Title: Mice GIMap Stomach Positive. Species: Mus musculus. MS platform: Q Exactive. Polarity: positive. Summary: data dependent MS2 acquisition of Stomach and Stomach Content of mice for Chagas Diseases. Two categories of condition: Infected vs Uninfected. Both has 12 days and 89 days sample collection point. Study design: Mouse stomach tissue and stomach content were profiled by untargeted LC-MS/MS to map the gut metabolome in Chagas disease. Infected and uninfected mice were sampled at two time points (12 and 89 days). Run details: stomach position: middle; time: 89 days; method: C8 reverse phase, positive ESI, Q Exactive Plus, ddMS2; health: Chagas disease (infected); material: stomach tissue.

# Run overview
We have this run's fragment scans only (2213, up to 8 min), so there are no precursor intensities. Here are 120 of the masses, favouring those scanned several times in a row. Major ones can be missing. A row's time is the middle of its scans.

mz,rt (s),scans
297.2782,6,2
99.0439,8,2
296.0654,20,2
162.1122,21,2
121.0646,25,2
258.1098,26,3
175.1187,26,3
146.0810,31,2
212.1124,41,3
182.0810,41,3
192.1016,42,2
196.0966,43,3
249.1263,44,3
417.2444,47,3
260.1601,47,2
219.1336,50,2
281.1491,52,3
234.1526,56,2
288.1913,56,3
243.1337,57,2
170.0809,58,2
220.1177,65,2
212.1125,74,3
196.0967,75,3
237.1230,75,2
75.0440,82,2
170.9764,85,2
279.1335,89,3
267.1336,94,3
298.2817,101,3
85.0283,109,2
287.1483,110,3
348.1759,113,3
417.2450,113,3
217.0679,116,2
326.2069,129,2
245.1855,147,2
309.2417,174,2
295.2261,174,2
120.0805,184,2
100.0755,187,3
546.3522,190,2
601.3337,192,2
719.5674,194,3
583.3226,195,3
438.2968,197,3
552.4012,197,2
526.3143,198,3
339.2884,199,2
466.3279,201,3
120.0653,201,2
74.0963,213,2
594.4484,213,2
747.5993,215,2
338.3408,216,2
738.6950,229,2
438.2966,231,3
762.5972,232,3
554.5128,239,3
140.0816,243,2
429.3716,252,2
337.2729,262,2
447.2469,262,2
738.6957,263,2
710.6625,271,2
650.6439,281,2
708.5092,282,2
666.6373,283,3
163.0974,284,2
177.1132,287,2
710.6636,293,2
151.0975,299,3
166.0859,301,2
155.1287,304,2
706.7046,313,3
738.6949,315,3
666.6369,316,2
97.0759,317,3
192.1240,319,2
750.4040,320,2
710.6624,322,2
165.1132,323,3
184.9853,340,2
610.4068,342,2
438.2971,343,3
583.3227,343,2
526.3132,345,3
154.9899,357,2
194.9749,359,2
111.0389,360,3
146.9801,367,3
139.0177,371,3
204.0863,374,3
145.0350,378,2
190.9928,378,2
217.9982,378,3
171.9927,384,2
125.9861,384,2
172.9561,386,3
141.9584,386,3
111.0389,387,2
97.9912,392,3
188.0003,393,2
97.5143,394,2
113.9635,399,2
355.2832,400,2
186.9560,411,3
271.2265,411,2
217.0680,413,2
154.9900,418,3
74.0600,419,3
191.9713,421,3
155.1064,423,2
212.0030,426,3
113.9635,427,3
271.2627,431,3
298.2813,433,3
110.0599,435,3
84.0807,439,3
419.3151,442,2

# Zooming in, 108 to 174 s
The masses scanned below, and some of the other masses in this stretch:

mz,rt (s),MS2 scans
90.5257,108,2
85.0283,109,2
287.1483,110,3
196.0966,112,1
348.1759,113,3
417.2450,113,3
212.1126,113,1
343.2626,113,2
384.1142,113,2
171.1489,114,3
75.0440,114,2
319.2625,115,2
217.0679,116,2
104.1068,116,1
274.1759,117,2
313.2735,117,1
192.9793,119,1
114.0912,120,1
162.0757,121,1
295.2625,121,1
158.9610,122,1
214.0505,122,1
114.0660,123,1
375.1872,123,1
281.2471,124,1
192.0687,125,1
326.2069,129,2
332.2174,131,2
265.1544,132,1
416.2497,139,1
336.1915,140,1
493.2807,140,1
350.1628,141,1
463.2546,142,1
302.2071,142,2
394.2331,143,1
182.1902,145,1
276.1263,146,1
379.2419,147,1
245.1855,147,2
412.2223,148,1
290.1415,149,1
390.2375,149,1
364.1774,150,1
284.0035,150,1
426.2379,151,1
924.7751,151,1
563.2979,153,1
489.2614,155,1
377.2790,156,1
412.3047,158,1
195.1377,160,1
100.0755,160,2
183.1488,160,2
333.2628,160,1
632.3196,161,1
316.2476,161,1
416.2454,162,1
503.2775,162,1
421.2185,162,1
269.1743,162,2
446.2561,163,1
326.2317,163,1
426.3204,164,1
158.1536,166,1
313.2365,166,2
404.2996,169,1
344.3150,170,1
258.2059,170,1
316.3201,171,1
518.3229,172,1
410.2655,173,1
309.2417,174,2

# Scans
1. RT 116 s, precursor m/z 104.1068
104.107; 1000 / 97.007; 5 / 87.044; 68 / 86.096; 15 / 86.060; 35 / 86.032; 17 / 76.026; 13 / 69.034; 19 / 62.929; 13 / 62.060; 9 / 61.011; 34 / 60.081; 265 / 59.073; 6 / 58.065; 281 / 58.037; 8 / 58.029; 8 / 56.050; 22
Assigned product ions: 60.081 C3H10N+, 58.065 C3H8N+. Tentatively Choline, C[N+](C)(C)CCO (C5H14NO, [M]+). Estimated probability 0.69. Likely class: Organonitrogen compounds.
Structure candidates for C5H14NO [M]+, most likely first: Choline, C[N+](C)(C)CCO 69%; something else 31%

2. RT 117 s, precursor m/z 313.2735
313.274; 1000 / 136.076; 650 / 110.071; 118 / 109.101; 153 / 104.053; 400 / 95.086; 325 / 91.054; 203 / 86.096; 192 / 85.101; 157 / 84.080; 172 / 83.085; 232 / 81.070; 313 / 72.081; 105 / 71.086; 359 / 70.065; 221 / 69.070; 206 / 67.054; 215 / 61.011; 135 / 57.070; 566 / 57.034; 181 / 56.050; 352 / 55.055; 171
Fragments with one fitting formula: 95.086 C7H11+, 81.070 C6H9+, 71.086 C5H11+, 57.070 C4H9+, 56.050 C3H6N+.

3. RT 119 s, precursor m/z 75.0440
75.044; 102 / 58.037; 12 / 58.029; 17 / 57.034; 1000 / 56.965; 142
Likely formula C3H6O2 ([M+H]+, ion C3H7O2+). Estimated probability 0.98.
Structure candidates, most likely first: propionate, CCC(=O)O as [M+H]+ 21%; Reuterin, O=CCCO as [M+H]+ 13%; Hydroxyacetone, CC(=O)CO as [M+H]+ 11%; Glycerol, OCC(O)CO as [M+H-H2O]+ 5%; something else 50%

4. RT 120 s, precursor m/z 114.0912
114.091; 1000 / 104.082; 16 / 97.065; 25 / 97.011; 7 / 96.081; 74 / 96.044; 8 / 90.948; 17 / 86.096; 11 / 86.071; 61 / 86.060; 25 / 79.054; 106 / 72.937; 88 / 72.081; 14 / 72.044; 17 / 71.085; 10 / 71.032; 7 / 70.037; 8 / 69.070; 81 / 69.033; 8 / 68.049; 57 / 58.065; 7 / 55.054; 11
Assigned ions: 79.054 C6H7+, 69.070 C5H9+. Tentatively Caprolactam, OC1=NCCCCC1 (C6H11NO, [M+H]+). Estimated probability 0.53.
Structure candidates, most likely first: Caprolactam, OC1=NCCCCC1 as [M+H]+ 53%; Aminocaproic acid, NCCCCCC(=O)O as [M+H-H2O]+ 4%; something else 43%

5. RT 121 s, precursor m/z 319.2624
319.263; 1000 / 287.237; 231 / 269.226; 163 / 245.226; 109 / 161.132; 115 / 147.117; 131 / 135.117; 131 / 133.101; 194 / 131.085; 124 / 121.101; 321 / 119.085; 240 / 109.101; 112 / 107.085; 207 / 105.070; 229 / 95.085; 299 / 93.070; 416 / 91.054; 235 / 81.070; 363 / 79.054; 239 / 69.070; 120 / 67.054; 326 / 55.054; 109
Precursor loses CH4O to 287.237. Fragments with one fitting formula: 121.101 C9H13+, 95.085 C7H11+, 93.070 C7H9+, 81.070 C6H9+, 67.054 C5H7+.

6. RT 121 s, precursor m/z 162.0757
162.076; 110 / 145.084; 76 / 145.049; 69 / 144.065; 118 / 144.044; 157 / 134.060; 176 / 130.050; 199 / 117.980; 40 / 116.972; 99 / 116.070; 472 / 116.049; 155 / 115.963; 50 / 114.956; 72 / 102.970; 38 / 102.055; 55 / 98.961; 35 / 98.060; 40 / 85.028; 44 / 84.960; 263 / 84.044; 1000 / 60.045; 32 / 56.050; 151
Peaks explained: 130.050 C5H8NO3+, 116.070 C5H10NO2+, 84.044 C4H6NO+, 56.050 C3H6N+. Tentatively Glutamic acid gamma methyl ester, COC(=O)CCC(N)C(=O)O (C6H11NO4, [M+H]+). Estimated probability 0.66. Likely class: Carboxylic acids and derivatives.
Structure candidates for C6H11NO4 [M+H]+, most likely first: Glutamic acid gamma methyl ester, COC(=O)CCC(N)C(=O)O 66%; something else 34%

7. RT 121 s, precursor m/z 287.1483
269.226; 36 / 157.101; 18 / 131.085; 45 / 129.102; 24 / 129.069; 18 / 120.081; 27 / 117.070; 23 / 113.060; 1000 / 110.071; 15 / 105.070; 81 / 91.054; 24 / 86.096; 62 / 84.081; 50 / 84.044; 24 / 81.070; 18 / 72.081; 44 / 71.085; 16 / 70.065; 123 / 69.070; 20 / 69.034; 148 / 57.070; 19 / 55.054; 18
Fragments with one fitting formula: 113.060 C6H9O2+, 105.070 C8H9+, 86.096 C5H12N+, 70.065 C4H8N+, 69.034 C4H5O+.

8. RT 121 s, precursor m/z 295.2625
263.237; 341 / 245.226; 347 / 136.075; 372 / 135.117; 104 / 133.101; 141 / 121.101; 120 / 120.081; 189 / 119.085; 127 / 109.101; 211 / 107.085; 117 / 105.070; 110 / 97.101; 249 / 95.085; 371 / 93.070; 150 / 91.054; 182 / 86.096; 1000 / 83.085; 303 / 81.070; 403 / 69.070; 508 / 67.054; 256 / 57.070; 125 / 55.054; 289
Precursor loses CH4O to 263.237. Fragments with one fitting formula: 95.085 C7H11+, 86.096 C5H12N+, 83.085 C6H11+, 81.070 C6H9+, 69.070 C5H9+. Possible markers: 86.096 (leucine or isoleucine immonium).

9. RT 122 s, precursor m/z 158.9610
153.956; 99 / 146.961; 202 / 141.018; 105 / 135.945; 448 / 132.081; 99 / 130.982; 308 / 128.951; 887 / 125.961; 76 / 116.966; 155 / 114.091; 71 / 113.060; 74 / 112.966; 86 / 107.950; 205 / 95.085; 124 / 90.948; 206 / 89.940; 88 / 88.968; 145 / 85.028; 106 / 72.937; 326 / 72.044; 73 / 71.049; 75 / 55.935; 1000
Reads as inorganic or metal-containing ion. Estimated probability 0.80.

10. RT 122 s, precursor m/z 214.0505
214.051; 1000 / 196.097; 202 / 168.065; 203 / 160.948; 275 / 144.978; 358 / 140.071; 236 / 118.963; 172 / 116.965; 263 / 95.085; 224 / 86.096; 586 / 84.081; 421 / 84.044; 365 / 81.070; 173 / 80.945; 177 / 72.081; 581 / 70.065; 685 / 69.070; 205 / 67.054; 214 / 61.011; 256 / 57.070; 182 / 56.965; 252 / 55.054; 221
Likely N-acetyl-dl-methionine, CSCCC(NC(C)=O)C(=O)O (C7H13NO3S, [M+Na]+). Estimated probability 0.76. Likely class: Carboxylic acids and derivatives. This ion alone may not settle the call.

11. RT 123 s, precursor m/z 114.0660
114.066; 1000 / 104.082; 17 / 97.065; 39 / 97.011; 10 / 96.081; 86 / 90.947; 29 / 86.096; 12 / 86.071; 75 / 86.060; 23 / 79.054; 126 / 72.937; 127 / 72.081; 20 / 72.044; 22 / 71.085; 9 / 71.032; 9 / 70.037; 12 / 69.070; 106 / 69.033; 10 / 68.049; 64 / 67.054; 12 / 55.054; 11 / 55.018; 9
Peaks explained: 86.071 C3H8N3+, 72.044 C3H6NO+, 55.018 C3H3O+. Ion formula C4H8N3O+; adduct and structure open.

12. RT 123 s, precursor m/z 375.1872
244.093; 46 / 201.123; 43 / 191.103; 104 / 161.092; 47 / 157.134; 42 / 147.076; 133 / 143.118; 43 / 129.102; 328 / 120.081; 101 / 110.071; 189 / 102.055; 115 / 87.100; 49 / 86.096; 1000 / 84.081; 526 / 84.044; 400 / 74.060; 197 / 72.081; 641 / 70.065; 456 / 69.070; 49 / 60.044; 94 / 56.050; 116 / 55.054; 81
Peaks explained: 129.102 C6H13N2O+, 86.096 C5H12N+, 84.081 C5H10N+, 84.044 C4H6NO+, 72.081 C4H10N+, 70.065 C4H8N+. Likely formula C15H26N4O7 ([M+H]+, ion C15H27N4O7+). Estimated probability 0.78.
Structure candidates for C15H26N4O7 [M+H]+, most likely first: Gln-Asp-Ile, CCC(C)C(NC(=O)C(CC(=O)O)NC(=O)C(N)CCC(N)=O)C(=O)O 7%; Asn-Glu-Ile, CCC(C)C(NC(=O)C(CCC(=O)O)NC(=O)C(N)CC(N)=O)C(=O)O 3%; something else 90%

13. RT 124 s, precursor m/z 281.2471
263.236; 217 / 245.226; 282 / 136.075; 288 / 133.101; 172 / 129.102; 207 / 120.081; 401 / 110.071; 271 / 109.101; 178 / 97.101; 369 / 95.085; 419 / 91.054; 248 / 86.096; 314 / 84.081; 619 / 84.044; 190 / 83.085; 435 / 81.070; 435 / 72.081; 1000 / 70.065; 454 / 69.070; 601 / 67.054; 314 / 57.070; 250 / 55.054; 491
Precursor loses H2O to 263.236, 2 H2O to 245.226. Fragments with one fitting formula: 81.070 C6H9+, 72.081 C4H10N+, 70.065 C4H8N+, 69.070 C5H9+, 55.054 C4H7+. Possible markers: 70.065 (proline immonium).

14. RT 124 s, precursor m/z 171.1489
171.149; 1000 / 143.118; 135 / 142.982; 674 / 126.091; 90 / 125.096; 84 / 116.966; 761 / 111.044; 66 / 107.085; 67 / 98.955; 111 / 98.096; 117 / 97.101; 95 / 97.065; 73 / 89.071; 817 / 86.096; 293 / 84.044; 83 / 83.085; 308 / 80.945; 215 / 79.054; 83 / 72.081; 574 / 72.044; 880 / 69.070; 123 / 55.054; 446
Assigned product ions: 89.071 C3H9N2O+, 72.081 C4H10N+, 72.044 C3H6NO+, 55.054 C4H7+. Likely formula C9H18N2O ([M+H]+, ion C9H19N2O+). Estimated probability 0.83.
Structure candidates for C9H18N2O [M+H]+, most likely first: 3-Cyclohexyl-1,1-dimethylurea, CN(C)C(=O)NC1CCCCC1 15%; something else 85%

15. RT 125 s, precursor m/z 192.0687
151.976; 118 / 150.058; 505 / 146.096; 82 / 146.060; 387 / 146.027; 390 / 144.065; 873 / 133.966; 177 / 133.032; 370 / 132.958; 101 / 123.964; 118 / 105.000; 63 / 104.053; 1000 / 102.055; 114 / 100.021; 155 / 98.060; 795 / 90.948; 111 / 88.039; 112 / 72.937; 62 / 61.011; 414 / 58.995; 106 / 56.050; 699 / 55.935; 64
Appears at about the same time as scan 10, and together they fit one molecule, C7H13NO3S, as [M+Na]+ there and [M+H]+ here. Losses: C2H2O (ketene) to 150.058, CH4S (methanethiol) to 144.065. Level 2: N-acetyl-dl-methionine | C7H13NO3S | [M+H]+ | O=C(C)NC(CCSC)C(=O)O. Compound class: Organic acids and derivatives / Carboxylic acids and derivatives.

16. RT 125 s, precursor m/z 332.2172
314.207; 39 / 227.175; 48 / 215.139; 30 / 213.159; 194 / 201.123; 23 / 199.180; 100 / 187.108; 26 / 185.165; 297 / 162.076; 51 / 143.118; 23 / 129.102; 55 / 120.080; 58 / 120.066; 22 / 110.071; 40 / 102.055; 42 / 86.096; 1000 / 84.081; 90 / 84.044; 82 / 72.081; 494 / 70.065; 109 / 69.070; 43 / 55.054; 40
Fragment formulas: 213.159 C11H21N2O2+, 199.180 C11H23N2O+, 185.165 C10H21N2O+, 86.096 C5H12N+, 72.081 C4H10N+, 70.065 C4H8N+. Likely formula C15H29N3O5 ([M+H]+, ion C15H30N3O5+). Estimated probability 0.97. Likely class: Polypeptides.
Structure candidates for C15H29N3O5 [M+H]+, most likely first: Ile-Ile-Ser, CCC(C)C(N)C(=O)NC(C(=O)NC(CO)C(=O)O)C(C)CC 9%; Ile-Leu-Ser, CCC(C)C(N)C(=O)NC(CC(C)C)C(=O)NC(CO)C(=O)O 8%; Leu-Ile-Ser, CCC(C)C(NC(=O)C(N)CC(C)C)C(=O)NC(CO)C(=O)O 7%; Leu-Leu-Ser, CC(C)CC(N)C(=O)NC(CC(C)C)C(=O)NC(CO)C(=O)O 5%; something else 71%

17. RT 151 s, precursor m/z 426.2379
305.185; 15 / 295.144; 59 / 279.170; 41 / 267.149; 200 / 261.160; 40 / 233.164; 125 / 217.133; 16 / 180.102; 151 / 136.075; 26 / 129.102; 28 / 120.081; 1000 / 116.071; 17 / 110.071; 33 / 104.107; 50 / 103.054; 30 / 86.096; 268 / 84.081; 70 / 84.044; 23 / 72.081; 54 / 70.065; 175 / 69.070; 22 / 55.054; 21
Peaks explained: 267.149 C17H19N2O+, 233.164 C14H21N2O+, 180.102 C10H14NO2+, 120.081 C8H10N+, 86.096 C5H12N+, 70.065 C4H8N+. Likely formula C24H31N3O4 ([M+H]+, ion C24H32N3O4+). Estimated probability 0.95. Likely class: Polypeptides.
Structure candidates for C24H31N3O4 [M+H]+, most likely first: Phe-Leu-Phe, CC(C)CC(NC(=O)C(N)Cc1ccccc1)C(=O)NC(Cc1ccccc1)C(=O)O 25%; Leu-Phe-Phe, CC(C)CC(N)C(=O)NC(Cc1ccccc1)C(=O)NC(Cc1ccccc1)C(=O)O 14%; Phe-Phe-Leu, CC(C)CC(NC(=O)C(Cc1ccccc1)NC(=O)C(N)Cc1ccccc1)C(=O)O 4%; Phe-Ile-Phe, CCC(C)C(NC(=O)C(N)Cc1ccccc1)C(=O)NC(Cc1ccccc1)C(=O)O 3%; something else 54%

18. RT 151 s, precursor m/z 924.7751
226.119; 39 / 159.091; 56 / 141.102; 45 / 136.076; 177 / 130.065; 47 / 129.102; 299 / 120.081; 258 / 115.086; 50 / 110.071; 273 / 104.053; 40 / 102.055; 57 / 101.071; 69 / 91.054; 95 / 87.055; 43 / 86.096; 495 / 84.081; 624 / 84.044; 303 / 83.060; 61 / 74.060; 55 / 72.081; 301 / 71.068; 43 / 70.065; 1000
Fragments with one fitting formula: 86.096 C5H12N+, 84.081 C5H10N+, 84.044 C4H6NO+, 72.081 C4H10N+, 70.065 C4H8N+. Possible markers: 86.096 (leucine or isoleucine immonium), 84.081 (lysine or pipecolate immonium), 84.044 (glutamate or glutamine fragment).

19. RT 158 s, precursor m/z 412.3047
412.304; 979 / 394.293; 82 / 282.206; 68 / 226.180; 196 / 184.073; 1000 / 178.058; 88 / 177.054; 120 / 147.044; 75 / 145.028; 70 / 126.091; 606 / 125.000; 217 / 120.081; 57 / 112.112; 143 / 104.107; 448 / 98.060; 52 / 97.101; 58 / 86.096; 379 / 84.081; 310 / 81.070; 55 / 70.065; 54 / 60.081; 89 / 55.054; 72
Fragments with one fitting formula: 126.091 C7H12NO+, 112.112 C7H14N+, 104.107 C5H14NO+, 86.096 C5H12N+, 84.081 C5H10N+. Possible markers: 104.107 (choline), 84.081 (lysine or pipecolate immonium).

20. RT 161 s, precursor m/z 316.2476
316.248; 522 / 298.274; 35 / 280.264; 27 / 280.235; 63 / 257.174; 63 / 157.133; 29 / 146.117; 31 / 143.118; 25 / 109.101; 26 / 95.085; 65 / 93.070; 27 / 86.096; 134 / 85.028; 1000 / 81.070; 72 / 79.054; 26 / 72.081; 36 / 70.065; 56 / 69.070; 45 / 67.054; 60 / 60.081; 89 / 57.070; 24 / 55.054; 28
Fragment formulas: 86.096 C5H12N+, 85.028 C4H5O2+, 60.081 C3H10N+. Level 3: CAR 10:0 | C17H33NO4 | [M+H]+.

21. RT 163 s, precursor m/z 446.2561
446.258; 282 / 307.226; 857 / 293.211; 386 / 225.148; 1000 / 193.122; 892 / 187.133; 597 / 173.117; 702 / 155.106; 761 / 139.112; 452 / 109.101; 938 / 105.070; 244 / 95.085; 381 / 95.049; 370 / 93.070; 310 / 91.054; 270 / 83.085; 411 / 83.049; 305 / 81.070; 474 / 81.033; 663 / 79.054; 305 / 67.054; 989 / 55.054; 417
Assigned ions: 225.148 C13H21O3+, 109.101 C8H13+, 67.054 C5H7+. Ion formula probably C22H40NO6S+. Estimated probability 0.88.

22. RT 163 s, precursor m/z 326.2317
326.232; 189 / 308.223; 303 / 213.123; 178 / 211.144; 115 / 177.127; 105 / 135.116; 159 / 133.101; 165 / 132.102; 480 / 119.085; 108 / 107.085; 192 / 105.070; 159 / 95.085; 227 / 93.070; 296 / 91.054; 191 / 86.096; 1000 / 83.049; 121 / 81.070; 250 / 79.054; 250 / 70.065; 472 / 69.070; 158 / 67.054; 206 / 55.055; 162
Assigned ions: 132.102 C6H14NO2+, 86.096 C5H12N+, 70.065 C4H8N+. Ion formula C18H32NO4+; adduct and structure open. Estimated probability 1.00. Likely class: Carboxylic acids and derivatives.
Structure candidates for C18H31NO4 [M+H]+, most likely first: N-<9,10-dihydrojasmonoyl>-(S)-isoleucine, CCCCCC1C(=O)CCC1CC(=O)NC(C(=O)O)C(C)CC 21%; something else 79%

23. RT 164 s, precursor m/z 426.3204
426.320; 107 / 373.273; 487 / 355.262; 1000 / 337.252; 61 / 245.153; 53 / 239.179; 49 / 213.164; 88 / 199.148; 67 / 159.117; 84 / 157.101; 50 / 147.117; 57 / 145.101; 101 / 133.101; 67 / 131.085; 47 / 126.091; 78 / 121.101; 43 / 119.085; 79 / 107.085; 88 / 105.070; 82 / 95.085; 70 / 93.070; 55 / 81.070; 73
Fragments: 373.273 C24H37O3+, 355.262 C24H35O2+. Ion formula C24H44NO5+; adduct and structure open. Estimated probability 1.00. Likely class: Steroids and steroid derivatives.

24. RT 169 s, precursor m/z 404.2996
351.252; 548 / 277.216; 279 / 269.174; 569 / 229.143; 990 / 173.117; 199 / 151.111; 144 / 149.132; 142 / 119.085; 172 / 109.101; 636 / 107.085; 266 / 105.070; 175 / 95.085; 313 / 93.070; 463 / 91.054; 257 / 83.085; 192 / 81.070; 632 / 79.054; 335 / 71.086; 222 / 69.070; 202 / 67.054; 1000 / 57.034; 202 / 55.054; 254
Assigned product ions: 351.252 C21H35O4+, 229.143 C12H21O4+, 109.101 C8H13+, 93.070 C7H9+, 81.070 C6H9+, 67.054 C5H7+. Likely formula C21H38O6 ([M+NH4]+, ion C21H42NO6+). Estimated probability 0.97.

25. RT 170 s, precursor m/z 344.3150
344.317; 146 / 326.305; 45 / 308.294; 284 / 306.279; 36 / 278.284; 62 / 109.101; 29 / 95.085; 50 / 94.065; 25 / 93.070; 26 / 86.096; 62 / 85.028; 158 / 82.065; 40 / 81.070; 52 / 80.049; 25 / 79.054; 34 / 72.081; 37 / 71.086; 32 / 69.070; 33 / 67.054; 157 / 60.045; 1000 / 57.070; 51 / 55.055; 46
Assigned product ions: 308.294 C20H38NO+, 278.284 C19H36N+, 86.096 C5H12N+, 85.028 C4H5O2+, 67.054 C5H7+, 60.045 C2H6NO+. Likely formula C20H41NO3 ([M+H]+, ion C20H42NO3+). Estimated probability 0.97.

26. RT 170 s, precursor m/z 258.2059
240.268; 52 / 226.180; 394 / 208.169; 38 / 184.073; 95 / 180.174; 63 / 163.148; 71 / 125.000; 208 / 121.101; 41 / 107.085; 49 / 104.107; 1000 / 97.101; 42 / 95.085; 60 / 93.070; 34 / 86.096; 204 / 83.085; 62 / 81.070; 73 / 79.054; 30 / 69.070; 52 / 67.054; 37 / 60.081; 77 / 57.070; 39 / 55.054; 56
Assigned product ions: 226.180 C13H24NO2+, 104.107 C5H14NO+. Likely formula C14H27NO3 ([M+H]+, ion C14H28NO3+). Estimated probability 0.89.
Structure candidates for C14H27NO3 [M+H]+, most likely first: 14-amino-14-oxotetradecanoic acid, NC(=O)CCCCCCCCCCCCC(=O)O (in silico) 11%; something else 89%

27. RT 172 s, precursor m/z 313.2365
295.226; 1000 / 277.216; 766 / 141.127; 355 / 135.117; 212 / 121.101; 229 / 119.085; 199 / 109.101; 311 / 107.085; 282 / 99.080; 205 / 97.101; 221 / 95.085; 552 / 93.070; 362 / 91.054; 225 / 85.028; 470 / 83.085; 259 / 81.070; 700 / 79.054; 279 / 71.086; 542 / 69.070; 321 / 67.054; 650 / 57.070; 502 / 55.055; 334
Peaks explained: 295.226 C18H31O3+, 277.216 C18H29O2+, 81.070 C6H9+. Level 3: related to FA 18:2;O, with +O (+15.9949 Da). Likely C18H32O4, observed as [M+H]+. Reads as an extra oxygen (hydroxylated or oxidized form). The scaffold is a hypothesis.

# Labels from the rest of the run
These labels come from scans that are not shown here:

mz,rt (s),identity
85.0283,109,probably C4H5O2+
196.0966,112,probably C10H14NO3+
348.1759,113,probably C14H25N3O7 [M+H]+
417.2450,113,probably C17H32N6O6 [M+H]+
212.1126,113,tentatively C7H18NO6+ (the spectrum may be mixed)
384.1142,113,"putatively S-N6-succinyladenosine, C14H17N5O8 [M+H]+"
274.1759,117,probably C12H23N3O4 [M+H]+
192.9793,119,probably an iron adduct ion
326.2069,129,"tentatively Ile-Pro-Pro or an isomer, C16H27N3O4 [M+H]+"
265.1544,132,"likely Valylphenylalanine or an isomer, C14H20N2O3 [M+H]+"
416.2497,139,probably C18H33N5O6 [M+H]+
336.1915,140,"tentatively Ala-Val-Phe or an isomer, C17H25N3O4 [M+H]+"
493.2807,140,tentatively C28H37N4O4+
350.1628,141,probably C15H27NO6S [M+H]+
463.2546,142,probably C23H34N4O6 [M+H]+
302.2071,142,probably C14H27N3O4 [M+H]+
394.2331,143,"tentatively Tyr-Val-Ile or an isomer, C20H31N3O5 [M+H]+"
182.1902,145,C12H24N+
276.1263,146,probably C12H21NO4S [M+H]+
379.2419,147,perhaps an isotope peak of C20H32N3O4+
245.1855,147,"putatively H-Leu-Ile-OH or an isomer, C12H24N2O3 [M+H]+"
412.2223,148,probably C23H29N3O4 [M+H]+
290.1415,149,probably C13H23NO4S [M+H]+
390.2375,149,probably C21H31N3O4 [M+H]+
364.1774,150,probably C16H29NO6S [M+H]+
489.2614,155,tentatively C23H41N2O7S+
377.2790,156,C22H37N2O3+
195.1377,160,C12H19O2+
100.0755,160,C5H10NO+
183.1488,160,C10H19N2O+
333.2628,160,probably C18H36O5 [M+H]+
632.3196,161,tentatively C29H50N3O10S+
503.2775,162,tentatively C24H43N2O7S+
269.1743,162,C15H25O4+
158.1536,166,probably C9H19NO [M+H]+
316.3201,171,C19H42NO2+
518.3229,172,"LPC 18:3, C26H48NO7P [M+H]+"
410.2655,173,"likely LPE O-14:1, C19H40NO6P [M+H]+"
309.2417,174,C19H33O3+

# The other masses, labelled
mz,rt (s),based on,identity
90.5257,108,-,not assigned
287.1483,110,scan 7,not assigned
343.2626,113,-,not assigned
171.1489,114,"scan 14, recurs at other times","probably C9H18N2O [M+H]+ (perhaps background, or a peak's tail)"
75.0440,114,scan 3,probably C3H6O2 [M+H]+
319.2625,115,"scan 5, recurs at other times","not assigned (perhaps background, or a peak's tail)"
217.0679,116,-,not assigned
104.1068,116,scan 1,"tentatively Choline, C5H14NO [M]+"
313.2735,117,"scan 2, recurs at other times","not assigned (perhaps background, or a peak's tail)"
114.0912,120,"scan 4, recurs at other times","tentatively Caprolactam, C6H11NO [M+H]+, usually a lab contaminant (perhaps background, or a peak's tail)"
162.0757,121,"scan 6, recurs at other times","tentatively Glutamic acid gamma methyl ester, C6H11NO4 [M+H]+ (perhaps background, or a peak's tail)"
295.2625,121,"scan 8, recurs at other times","not assigned (perhaps background, or a peak's tail)"
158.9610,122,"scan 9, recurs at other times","probably an inorganic or metal-containing ion (perhaps background, or a peak's tail)"
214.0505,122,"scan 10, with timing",probably [M+Na]+ of the molecule that gives 192.0687 (putatively N-acetyl-dl-methionine)
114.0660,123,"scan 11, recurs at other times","probably C4H8N3O+ (perhaps background, or a peak's tail)"
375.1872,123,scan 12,probably C15H26N4O7 [M+H]+
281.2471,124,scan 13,not assigned
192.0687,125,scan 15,"putatively N-acetyl-dl-methionine, C7H13NO3S [M+H]+"
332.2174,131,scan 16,probably C15H29N3O5 [M+H]+
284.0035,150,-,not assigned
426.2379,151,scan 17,probably C24H31N3O4 [M+H]+
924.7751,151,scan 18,not assigned
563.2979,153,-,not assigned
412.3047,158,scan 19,not assigned
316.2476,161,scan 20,"CAR 10:0, C17H33NO4 [M+H]+"
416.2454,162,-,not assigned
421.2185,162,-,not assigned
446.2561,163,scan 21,tentatively C22H40NO6S+
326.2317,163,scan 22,C18H32NO4+
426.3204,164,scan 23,C24H44NO5+
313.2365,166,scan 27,probably C18H32O4 [M+H]+
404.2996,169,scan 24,probably C21H38O6 [M+NH4]+
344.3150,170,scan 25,probably C20H41NO3 [M+H]+
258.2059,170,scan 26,probably C14H27NO3 [M+H]+

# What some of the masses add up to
- At 125 s, 2 masses probably come from one molecule, putatively N-acetyl-dl-methionine (C7H13NO3S): 192.0687 [M+H]+ and 214.0505 [M+Na]+.